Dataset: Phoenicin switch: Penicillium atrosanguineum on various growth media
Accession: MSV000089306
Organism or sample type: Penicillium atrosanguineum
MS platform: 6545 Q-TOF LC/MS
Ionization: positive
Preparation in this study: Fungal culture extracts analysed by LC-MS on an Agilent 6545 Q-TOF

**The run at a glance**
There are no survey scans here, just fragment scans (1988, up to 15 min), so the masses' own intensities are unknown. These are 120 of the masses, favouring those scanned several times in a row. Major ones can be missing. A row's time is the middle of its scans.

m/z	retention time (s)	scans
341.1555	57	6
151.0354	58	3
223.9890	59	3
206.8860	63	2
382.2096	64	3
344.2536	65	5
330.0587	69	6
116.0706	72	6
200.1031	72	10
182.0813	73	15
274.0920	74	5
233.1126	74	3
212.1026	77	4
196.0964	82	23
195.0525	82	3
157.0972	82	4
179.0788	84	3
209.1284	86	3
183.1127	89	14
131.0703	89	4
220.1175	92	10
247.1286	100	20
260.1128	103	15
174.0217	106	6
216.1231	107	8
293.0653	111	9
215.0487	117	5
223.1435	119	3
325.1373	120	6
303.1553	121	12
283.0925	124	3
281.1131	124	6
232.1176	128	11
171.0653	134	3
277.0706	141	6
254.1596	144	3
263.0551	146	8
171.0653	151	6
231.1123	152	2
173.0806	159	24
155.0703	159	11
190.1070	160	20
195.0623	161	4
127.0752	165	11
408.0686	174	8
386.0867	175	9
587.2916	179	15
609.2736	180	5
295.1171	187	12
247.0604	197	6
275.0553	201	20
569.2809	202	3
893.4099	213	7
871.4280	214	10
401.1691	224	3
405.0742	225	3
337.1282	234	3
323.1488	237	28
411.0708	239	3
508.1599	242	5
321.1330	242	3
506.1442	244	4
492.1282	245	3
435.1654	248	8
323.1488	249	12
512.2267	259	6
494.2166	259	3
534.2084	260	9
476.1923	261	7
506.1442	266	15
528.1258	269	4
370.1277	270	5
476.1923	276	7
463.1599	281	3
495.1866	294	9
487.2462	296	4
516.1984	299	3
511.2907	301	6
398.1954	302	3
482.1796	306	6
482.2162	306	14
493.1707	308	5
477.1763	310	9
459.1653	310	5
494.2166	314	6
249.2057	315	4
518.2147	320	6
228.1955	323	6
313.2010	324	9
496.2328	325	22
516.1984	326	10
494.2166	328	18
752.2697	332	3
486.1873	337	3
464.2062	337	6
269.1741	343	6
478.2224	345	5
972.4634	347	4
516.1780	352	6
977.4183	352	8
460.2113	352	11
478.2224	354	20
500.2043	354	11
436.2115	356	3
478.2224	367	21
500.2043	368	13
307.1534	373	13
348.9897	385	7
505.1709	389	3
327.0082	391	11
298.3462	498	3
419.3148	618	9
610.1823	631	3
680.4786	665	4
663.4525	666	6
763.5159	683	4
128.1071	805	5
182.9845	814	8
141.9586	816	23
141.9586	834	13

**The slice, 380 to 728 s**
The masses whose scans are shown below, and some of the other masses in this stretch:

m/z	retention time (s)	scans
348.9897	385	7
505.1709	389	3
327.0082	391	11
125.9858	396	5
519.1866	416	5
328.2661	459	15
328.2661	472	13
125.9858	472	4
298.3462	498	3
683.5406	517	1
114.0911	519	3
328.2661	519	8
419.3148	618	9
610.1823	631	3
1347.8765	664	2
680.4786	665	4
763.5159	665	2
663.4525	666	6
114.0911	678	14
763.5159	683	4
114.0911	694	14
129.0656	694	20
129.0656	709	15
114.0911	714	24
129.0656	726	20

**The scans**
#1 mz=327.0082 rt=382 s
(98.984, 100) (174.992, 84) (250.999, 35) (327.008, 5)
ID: Ion formula probably C9H19Cl3O4P+. (p = 0.80).
Ranked candidates for C9H18Cl3O4P [M+H]+: 0.39 Tris(2-chloropropyl) phosphate, CC(Cl)COP(=O)(OCC(C)Cl)OCC(C)Cl; 0.17 Tris(1-chloro-2-propyl)phosphate, CC(CCl)OP(=O)(OC(C)CCl)OC(C)CCl; 0.06 bis(1-chloropropan-2-yl) 2-chloropropyl phosphate, CC(Cl)COP(=O)(OC(C)CCl)OC(C)CCl; 0.04 1-chloropropan-2-yl bis(2-chloropropyl) phosphate, CC(Cl)COP(=O)(OCC(C)Cl)OC(C)CCl; 0.04 Tris(3-chloropropyl) phosphate, O=P(OCCCCl)(OCCCCl)OCCCCl; 0.30 something else

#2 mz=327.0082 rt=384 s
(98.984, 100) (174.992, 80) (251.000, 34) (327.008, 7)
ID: Ion formula probably C9H19Cl3O4P+.

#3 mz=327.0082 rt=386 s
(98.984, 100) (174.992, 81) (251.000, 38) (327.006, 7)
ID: Ion formula probably C9H19Cl3O4P+.

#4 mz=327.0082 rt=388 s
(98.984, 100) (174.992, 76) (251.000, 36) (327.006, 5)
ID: Ion formula probably C9H19Cl3O4P+. (p = 0.80).
Ranked candidates for C9H18Cl3O4P [M+H]+: 0.39 Tris(2-chloropropyl) phosphate, CC(Cl)COP(=O)(OCC(C)Cl)OCC(C)Cl; 0.17 Tris(1-chloro-2-propyl)phosphate, CC(CCl)OP(=O)(OC(C)CCl)OC(C)CCl; 0.06 bis(1-chloropropan-2-yl) 2-chloropropyl phosphate, CC(Cl)COP(=O)(OC(C)CCl)OC(C)CCl; 0.04 1-chloropropan-2-yl bis(2-chloropropyl) phosphate, CC(Cl)COP(=O)(OCC(C)Cl)OC(C)CCl; 0.04 Tris(3-chloropropyl) phosphate, O=P(OCCCCl)(OCCCCl)OCCCCl; 0.30 something else

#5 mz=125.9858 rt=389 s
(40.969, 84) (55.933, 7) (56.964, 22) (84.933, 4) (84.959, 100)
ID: Likely inorganic or metal-containing ion. (p = 0.80)

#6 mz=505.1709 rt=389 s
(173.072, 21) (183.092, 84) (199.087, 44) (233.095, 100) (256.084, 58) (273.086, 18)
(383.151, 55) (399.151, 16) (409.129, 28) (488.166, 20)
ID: Ion C26H25N4O7+, likely [M+H]+ of C26H24N4O7; structure open. (p = 0.89).
Assigned peaks: 183.092 = C12H11N2+; 199.087 = C12H11N2O+; 233.095 = C17H13O+; 256.084 = C14H12N2O3+•; 273.086 = C14H13N2O4+; 488.166 = C26H24N4O6+•
Ranked candidates for C26H24N4O7 [M+H]+: 0.15 Tryptoquialanine B, CC(=O)OC(C)c1nc2ccccc2c(=O)n1C1CC2(OC1=O)c1ccccc1N1C(=O)C(C)N(O)C12; 0.04 CC(=O)ON1C(C)C(=O)N2c3ccccc3C3(CC(n4c(C(C)O)nc5ccccc5c4=O)C(=O)O3)C21 (in silico); 0.81 something else

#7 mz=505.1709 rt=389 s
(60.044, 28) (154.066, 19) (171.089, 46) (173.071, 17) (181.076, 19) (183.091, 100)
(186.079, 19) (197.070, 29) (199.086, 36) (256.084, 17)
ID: Ion C26H25N4O7+, likely [M+H]+ of C26H24N4O7; structure open. (p = 0.88).
Assigned peaks: 60.044 = C2H6NO+; 154.066 = C11H8N+; 173.071 = C10H9N2O+; 181.076 = C12H9N2+; 183.091 = C12H11N2+; 186.079 = C11H10N2O+•; 197.070 = C12H9N2O+; 199.086 = C12H11N2O+; 256.084 = C14H12N2O3+•
Ranked candidates for C26H24N4O7 [M+H]+: 0.18 Tryptoquialanine B, CC(=O)OC(C)c1nc2ccccc2c(=O)n1C1CC2(OC1=O)c1ccccc1N1C(=O)C(C)N(O)C12; 0.08 CC(=O)ON1C(C)C(=O)N2c3ccccc3C3(CC(n4c(C(C)O)nc5ccccc5c4=O)C(=O)O3)C21 (in silico); 0.74 something else

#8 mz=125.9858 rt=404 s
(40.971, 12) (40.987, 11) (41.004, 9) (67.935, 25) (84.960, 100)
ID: Likely inorganic or metal-containing ion. This scan alone may not settle the call. (p = 0.62)

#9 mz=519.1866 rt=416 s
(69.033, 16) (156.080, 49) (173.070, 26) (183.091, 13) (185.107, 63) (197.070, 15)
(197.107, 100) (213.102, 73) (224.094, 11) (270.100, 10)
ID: Reads as calcium adduct ion (CaC17H39N2O11S+). (p = 0.55)

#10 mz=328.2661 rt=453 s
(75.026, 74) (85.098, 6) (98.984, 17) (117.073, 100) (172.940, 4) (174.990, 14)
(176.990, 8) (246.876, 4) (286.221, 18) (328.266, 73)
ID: Candidate ion formulas, none certain: C19H38NOS+, score 0.21. Mass differences fit C3H6 to 286.221.

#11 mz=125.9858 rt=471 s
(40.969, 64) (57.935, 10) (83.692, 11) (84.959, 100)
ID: Likely inorganic or metal-containing ion. This scan alone may not settle the call. (p = 0.70)

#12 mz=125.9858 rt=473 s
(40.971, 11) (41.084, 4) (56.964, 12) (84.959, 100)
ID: Likely inorganic or metal-containing ion. (p = 0.80)

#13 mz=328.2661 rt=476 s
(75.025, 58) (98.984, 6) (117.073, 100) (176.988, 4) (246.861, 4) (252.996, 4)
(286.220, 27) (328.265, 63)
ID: Candidate ion formulas, none certain: C19H38NOS+, score 0.28. Mass differences fit C3H6 to 286.220.

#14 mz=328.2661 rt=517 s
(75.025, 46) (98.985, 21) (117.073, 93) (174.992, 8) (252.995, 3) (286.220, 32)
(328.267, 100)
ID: Candidate ion formulas, none certain: C19H38NOS+, score 0.24. Mass differences fit C3H6 to 286.220.

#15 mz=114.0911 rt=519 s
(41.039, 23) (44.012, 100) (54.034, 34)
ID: Tentatively Caprolactam, OC1=NCCCCC1 or a related isomer (C6H11NO, [M+H]+). (p = 0.64).
Assigned peaks: 41.039 = C3H5+ loss of C3H7NO; 44.012 = CH2NO+ loss of C5H10; 54.034 = C3H4N+ loss of C3H8O
Ranked candidates for C6H11NO [M+H]+: 0.37 Caprolactam, OC1=NCCCCC1; 0.07 N-isopropylacrylamide, C=CC(=O)NC(C)C; 0.03 Pentyl isocyanate, CCCCCN=C=O; 0.53 something else

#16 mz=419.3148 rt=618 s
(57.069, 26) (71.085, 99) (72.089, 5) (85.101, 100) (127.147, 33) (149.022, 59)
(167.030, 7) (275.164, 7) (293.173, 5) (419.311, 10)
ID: Ion C26H43O4+, likely [M+H]+ of C26H42O4; structure open. (p = 0.95). Likely class: Benzene and substituted derivatives.
Assigned peaks: 57.069 = C4H9+; 71.085 = C5H11+; 85.101 = C6H13+; 127.147 = C9H19+; 149.022 = C8H5O3+; 275.164 = C17H23O3+ loss of C9H20O; 293.173 = C17H25O4+ loss of C9H18; 419.311 = C26H43O4+ precursor

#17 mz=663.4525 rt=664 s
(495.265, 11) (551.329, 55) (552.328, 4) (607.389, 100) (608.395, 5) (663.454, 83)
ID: Likely Tris(2,4-di-tert-butylphenyl)phosphate, CC(C)(C)c1ccc(OP(=O)(Oc2ccc(C(C)(C)C)cc2C(C)(C)C)Oc2ccc(C(C)(C)C)cc2C(C)(C)C)c(C(C)(C)C)c1 (C42H63O4P, [M+H]+). (p = 0.77).
Assigned peaks: 495.265 = C30H40O4P+ loss of C12H24; 551.329 = C34H48O4P+ loss of C8H16; 607.389 = C38H56O4P+ loss of C4H8; 663.454 = C42H64O4P+ precursor
Ranked candidates for C42H63O4P [M+H]+: 0.77 Tris(2,4-di-tert-butylphenyl)phosphate, CC(C)(C)c1ccc(OP(=O)(Oc2ccc(C(C)(C)C)cc2C(C)(C)C)Oc2ccc(C(C)(C)C)cc2C(C)(C)C)c(C(C)(C)C)c1; 0.23 something else

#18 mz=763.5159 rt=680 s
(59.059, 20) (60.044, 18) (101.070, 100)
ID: Fragments with one fitting formula: 101.070 C4H9N2O+, 60.044 C2H6NO+.

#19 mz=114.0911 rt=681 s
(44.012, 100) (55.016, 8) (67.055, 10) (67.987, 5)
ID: Composition C6H12NO+; not identified further. This scan alone may not settle the call.

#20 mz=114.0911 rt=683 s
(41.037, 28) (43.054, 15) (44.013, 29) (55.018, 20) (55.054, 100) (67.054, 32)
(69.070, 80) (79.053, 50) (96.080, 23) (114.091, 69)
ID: Tentatively Caprolactam, OC1=NCCCCC1 (C6H11NO, [M+H]+). (p = 0.57).
Assigned peaks: 43.054 = C3H7+ loss of C3H5NO; 44.013 = CH2NO+ loss of C5H10; 55.018 = C3H3O+ loss of C3H9N; 55.054 = C4H7+ loss of C2H5NO; 67.054 = C5H7+ loss of CH5NO; 69.070 = C5H9+ loss of CH3NO; 79.053 = C6H7+ loss of H2O + NH3; 96.080 = C6H10N+ loss of H2O; 114.091 = C6H12NO+ precursor
Ranked candidates for C6H11NO [M+H]+: 0.57 Caprolactam, OC1=NCCCCC1; 0.07 Cyclohexanone oxime, ON=C1CCCCC1; 0.36 something else

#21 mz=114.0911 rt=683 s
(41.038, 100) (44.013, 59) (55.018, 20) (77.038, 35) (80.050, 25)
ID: Likely Caprolactam, OC1=NCCCCC1 (C6H11NO, [M+H]+). (p = 0.75).
Assigned peaks: 41.038 = C3H5+ loss of C3H7NO; 44.013 = CH2NO+ loss of C5H10; 55.018 = C3H3O+ loss of C3H9N; 80.050 = C5H6N+
Ranked candidates for C6H11NO [M+H]+: 0.75 Caprolactam, OC1=NCCCCC1; 0.09 cyclopentanecarboxamide, NC(=O)C1CCCC1; 0.05 Cyclohexanone oxime, ON=C1CCCCC1; 0.11 something else

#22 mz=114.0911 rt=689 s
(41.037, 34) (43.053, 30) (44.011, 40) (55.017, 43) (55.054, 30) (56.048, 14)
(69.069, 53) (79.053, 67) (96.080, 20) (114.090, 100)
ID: Likely Caprolactam, OC1=NCCCCC1 (C6H11NO, [M+H]+). (p = 0.78).
Assigned peaks: 43.053 = C3H7+ loss of C3H5NO; 55.017 = C3H3O+ loss of C3H9N; 55.054 = C4H7+ loss of C2H5NO; 56.048 = C3H6N+ loss of C3H6O; 69.069 = C5H9+ loss of CH3NO; 96.080 = C6H10N+ loss of H2O; 114.090 = C6H12NO+ precursor
Ranked candidates for C6H11NO [M+H]+: 0.78 Caprolactam, OC1=NCCCCC1; 0.09 Cyclohexanone oxime, ON=C1CCCCC1; 0.13 something else

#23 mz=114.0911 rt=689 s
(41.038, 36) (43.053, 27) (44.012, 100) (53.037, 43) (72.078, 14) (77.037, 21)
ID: Likely Caprolactam, OC1=NCCCCC1 (C6H11NO, [M+H]+). (p = 0.81). Likely class: Lactams.
Assigned peaks: 41.038 = C3H5+ loss of C3H7NO; 43.053 = C3H7+ loss of C3H5NO; 44.012 = CH2NO+ loss of C5H10
Ranked candidates for C6H11NO [M+H]+: 0.81 Caprolactam, OC1=NCCCCC1; 0.05 hex-5-enamide, C=CCCCC(N)=O; 0.14 something else

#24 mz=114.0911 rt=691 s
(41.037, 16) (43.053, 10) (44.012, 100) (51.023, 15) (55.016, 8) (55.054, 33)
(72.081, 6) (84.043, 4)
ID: Composition C6H12NO+; not identified further.

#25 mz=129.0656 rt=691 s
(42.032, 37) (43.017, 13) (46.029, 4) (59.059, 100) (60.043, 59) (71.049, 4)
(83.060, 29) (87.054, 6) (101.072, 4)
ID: Composition C5H9N2O2+; not identified further.

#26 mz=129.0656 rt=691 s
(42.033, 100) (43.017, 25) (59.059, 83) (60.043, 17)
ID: Ion formula probably C5H9N2O2+. This scan alone may not settle the call.

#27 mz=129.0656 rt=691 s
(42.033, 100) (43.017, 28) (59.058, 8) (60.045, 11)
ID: Ion formula probably C5H9N2O2+.

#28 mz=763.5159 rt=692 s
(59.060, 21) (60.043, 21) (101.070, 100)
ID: Fragments with one fitting formula: 101.070 C4H9N2O+, 60.043 C2H6NO+, 59.060 C2H7N2+.

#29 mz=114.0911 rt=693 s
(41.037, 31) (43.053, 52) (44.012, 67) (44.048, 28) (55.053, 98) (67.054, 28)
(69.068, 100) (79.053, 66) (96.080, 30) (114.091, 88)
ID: Likely Caprolactam, OC1=NCCCCC1 (C6H11NO, [M+H]+).

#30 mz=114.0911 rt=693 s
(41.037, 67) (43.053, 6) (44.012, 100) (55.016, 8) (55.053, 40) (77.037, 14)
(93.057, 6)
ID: Composition C6H12NO+; not identified further.

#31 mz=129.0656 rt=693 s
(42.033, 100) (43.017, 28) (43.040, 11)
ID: Ion formula probably C5H9N2O2+. (p = 0.51).
Assigned peaks: 42.033 = C2H4N+ loss of C3H5NO2; 43.017 = C2H3O+ loss of C3H6N2O
Ranked candidates: 0.09 CC(=O)NCC(N)C(=O)O as [M+H-H2O]+; 0.04 N-(2-oxoazetidin-3-yl)acetamide, CC(=O)NC1CNC1=O as [M+H]+; 0.87 something else

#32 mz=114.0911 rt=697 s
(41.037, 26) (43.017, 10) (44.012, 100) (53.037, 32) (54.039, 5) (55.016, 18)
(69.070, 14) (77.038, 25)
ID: Composition C6H12NO+; not identified further.

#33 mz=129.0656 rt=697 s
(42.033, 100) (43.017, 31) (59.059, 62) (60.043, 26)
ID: Ion formula probably C5H9N2O2+. This scan alone may not settle the call.

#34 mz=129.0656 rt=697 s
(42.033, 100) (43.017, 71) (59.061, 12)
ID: Ion formula probably C5H9N2O2+. (p = 0.51).
Assigned peaks: 42.033 = C2H4N+ loss of C3H5NO2; 43.017 = C2H3O+ loss of C3H6N2O; 59.061 = C2H7N2+ loss of C3H2O2
Ranked candidates: 0.09 CC(=O)NCC(N)C(=O)O as [M+H-H2O]+; 0.04 N-(2-oxoazetidin-3-yl)acetamide, CC(=O)NC1CNC1=O as [M+H]+; 0.87 something else

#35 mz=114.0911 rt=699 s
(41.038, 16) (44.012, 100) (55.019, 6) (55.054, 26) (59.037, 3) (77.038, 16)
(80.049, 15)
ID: Likely Caprolactam, OC1=NCCCCC1 (C6H11NO, [M+H]+).

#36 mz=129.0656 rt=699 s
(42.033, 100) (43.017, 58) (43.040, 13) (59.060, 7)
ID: Ion formula probably C5H9N2O2+. (p = 0.51).
Assigned peaks: 42.033 = C2H4N+ loss of C3H5NO2; 43.017 = C2H3O+ loss of C3H6N2O; 59.060 = C2H7N2+ loss of C3H2O2
Ranked candidates: 0.09 CC(=O)NCC(N)C(=O)O as [M+H-H2O]+; 0.04 N-(2-oxoazetidin-3-yl)acetamide, CC(=O)NC1CNC1=O as [M+H]+; 0.87 something else

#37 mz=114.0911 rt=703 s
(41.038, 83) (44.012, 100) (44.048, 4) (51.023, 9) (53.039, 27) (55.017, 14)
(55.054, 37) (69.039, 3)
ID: Composition C6H12NO+; not identified further. (p = 1.00).
Assigned peaks: 41.038 = C3H5+ loss of C3H7NO; 51.023 = C4H3+; 53.039 = C4H5+ loss of C2H7NO; 55.017 = C3H3O+ loss of C3H9N; 55.054 = C4H7+ loss of C2H5NO

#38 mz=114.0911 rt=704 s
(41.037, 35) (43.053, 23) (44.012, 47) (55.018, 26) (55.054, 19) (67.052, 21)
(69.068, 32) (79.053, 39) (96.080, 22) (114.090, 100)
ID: Likely Caprolactam, OC1=NCCCCC1 (C6H11NO, [M+H]+). (p = 0.78).
Assigned peaks: 43.053 = C3H7+ loss of C3H5NO; 44.012 = CH2NO+ loss of C5H10; 55.018 = C3H3O+ loss of C3H9N; 55.054 = C4H7+ loss of C2H5NO; 79.053 = C6H7+ loss of H2O + NH3; 96.080 = C6H10N+ loss of H2O; 114.090 = C6H12NO+ precursor
Ranked candidates for C6H11NO [M+H]+: 0.78 Caprolactam, OC1=NCCCCC1; 0.09 Cyclohexanone oxime, ON=C1CCCCC1; 0.13 something else

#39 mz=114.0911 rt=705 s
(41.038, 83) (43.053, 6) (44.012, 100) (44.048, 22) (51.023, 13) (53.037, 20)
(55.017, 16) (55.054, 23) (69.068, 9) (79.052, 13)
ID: Likely Caprolactam, OC1=NCCCCC1 (C6H11NO, [M+H]+). (p = 0.81).
Assigned peaks: 41.038 = C3H5+ loss of C3H7NO; 43.053 = C3H7+ loss of C3H5NO; 44.012 = CH2NO+ loss of C5H10; 51.023 = C4H3+; 55.017 = C3H3O+ loss of C3H9N; 55.054 = C4H7+ loss of C2H5NO
Ranked candidates for C6H11NO [M+H]+: 0.81 Caprolactam, OC1=NCCCCC1; 0.05 hex-5-enamide, C=CCCCC(N)=O; 0.14 something else

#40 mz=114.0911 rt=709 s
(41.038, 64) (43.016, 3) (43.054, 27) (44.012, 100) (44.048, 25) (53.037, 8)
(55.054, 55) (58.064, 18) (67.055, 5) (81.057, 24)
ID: Likely Caprolactam, OC1=NCCCCC1 (C6H11NO, [M+H]+). (p = 0.80). Likely class: Lactams.
Assigned peaks: 41.038 = C3H5+ loss of C3H7NO; 43.054 = C3H7+ loss of C3H5NO; 44.012 = CH2NO+ loss of C5H10; 55.054 = C4H7+ loss of C2H5NO; 67.055 = C5H7+ loss of CH5NO
Ranked candidates for C6H11NO [M+H]+: 0.80 Caprolactam, OC1=NCCCCC1; 0.05 hex-5-enamide, C=CCCCC(N)=O; 0.15 something else

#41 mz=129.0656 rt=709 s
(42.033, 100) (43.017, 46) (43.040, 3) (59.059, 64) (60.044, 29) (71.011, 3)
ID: Composition C5H9N2O2+; not identified further. (p = 1.00).
Assigned peaks: 43.017 = C2H3O+ loss of C3H6N2O; 59.059 = C2H7N2+ loss of C3H2O2; 60.044 = C2H6NO+ loss of C3H3NO

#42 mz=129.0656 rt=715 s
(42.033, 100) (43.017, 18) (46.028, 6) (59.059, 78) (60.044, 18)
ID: Composition C5H9N2O2+; not identified further. (p = 1.00).
Assigned peaks: 43.017 = C2H3O+ loss of C3H6N2O; 46.028 = CH4NO+ loss of C4H5NO; 59.059 = C2H7N2+ loss of C3H2O2; 60.044 = C2H6NO+ loss of C3H3NO

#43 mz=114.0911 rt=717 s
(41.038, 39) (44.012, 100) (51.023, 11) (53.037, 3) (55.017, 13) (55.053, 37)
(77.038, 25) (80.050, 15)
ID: Likely Caprolactam, OC1=NCCCCC1 (C6H11NO, [M+H]+). (p = 0.83).
Assigned peaks: 41.038 = C3H5+ loss of C3H7NO; 44.012 = CH2NO+ loss of C5H10; 51.023 = C4H3+; 55.017 = C3H3O+ loss of C3H9N; 55.053 = C4H7+ loss of C2H5NO; 80.050 = C5H6N+
Ranked candidates for C6H11NO [M+H]+: 0.83 Caprolactam, OC1=NCCCCC1; 0.05 hex-5-enamide, C=CCCCC(N)=O; 0.12 something else

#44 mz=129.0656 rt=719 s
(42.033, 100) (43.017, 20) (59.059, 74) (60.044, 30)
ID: Ion formula probably C5H9N2O2+. This spectrum alone may not be enough to confirm it.

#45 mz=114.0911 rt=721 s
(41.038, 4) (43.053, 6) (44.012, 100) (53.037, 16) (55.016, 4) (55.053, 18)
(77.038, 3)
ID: Composition C6H12NO+; not identified further.

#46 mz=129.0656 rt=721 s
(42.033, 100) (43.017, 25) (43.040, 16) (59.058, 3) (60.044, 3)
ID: Ion formula probably C5H9N2O2+.

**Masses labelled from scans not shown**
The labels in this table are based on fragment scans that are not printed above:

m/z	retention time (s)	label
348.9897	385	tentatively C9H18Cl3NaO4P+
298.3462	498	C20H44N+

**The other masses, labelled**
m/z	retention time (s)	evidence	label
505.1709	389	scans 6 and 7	probably C26H24N4O7 [M+H]+
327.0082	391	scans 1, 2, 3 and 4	tentatively C9H19Cl3O4P+
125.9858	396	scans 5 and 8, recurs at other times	probably an inorganic or metal-containing ion (perhaps background, or a peak's tail)
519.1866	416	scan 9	probably a calcium adduct ion
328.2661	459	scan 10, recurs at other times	unassigned (perhaps background, or a peak's tail)
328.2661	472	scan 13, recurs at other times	unassigned (perhaps background, or a peak's tail)
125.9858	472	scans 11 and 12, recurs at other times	probably an inorganic or metal-containing ion (perhaps background, or a peak's tail)
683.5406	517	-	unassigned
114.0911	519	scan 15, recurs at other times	tentatively Caprolactam or an isomer, C6H11NO [M+H]+, usually a lab contaminant (perhaps background, or a peak's tail)
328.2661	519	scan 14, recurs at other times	unassigned (perhaps background, or a peak's tail)
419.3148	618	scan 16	probably C26H42O4 [M+H]+
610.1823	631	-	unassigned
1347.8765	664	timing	probably [2M+Na]+ of the molecule that gives 663.4525 (likely Tris(2,4-di-tert-butylphenyl)phosphate), usually a lab contaminant
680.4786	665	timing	probably [M+NH4]+ of the molecule that gives 663.4525 (likely Tris(2,4-di-tert-butylphenyl)phosphate), usually a lab contaminant
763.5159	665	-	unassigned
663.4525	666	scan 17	likely Tris(2,4-di-tert-butylphenyl)phosphate, C42H63O4P [M+H]+, usually a lab contaminant
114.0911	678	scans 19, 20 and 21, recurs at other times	likely Caprolactam, C6H11NO [M+H]+, usually a lab contaminant (perhaps background, or a peak's tail)
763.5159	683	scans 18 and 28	unassigned
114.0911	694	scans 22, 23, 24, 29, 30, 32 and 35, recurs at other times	likely Caprolactam, C6H11NO [M+H]+, usually a lab contaminant (perhaps background, or a peak's tail)
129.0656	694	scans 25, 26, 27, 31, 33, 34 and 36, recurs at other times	probably C5H9N2O2+ (perhaps background, or a peak's tail)
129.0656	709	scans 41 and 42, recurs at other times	C5H9N2O2+ (perhaps background, or a peak's tail)
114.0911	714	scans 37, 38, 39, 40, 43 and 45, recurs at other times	likely Caprolactam, C6H11NO [M+H]+, usually a lab contaminant (perhaps background, or a peak's tail)
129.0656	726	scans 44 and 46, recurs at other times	tentatively C5H9N2O2+ (perhaps background, or a peak's tail)

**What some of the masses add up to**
- At 666 s, 3 masses probably come from one molecule, likely Tris(2,4-di-tert-butylphenyl)phosphate (C42H63O4P), usually a lab contaminant: 663.4525 [M+H]+, 680.4786 [M+NH4]+ and 1347.8765 [2M+Na]+.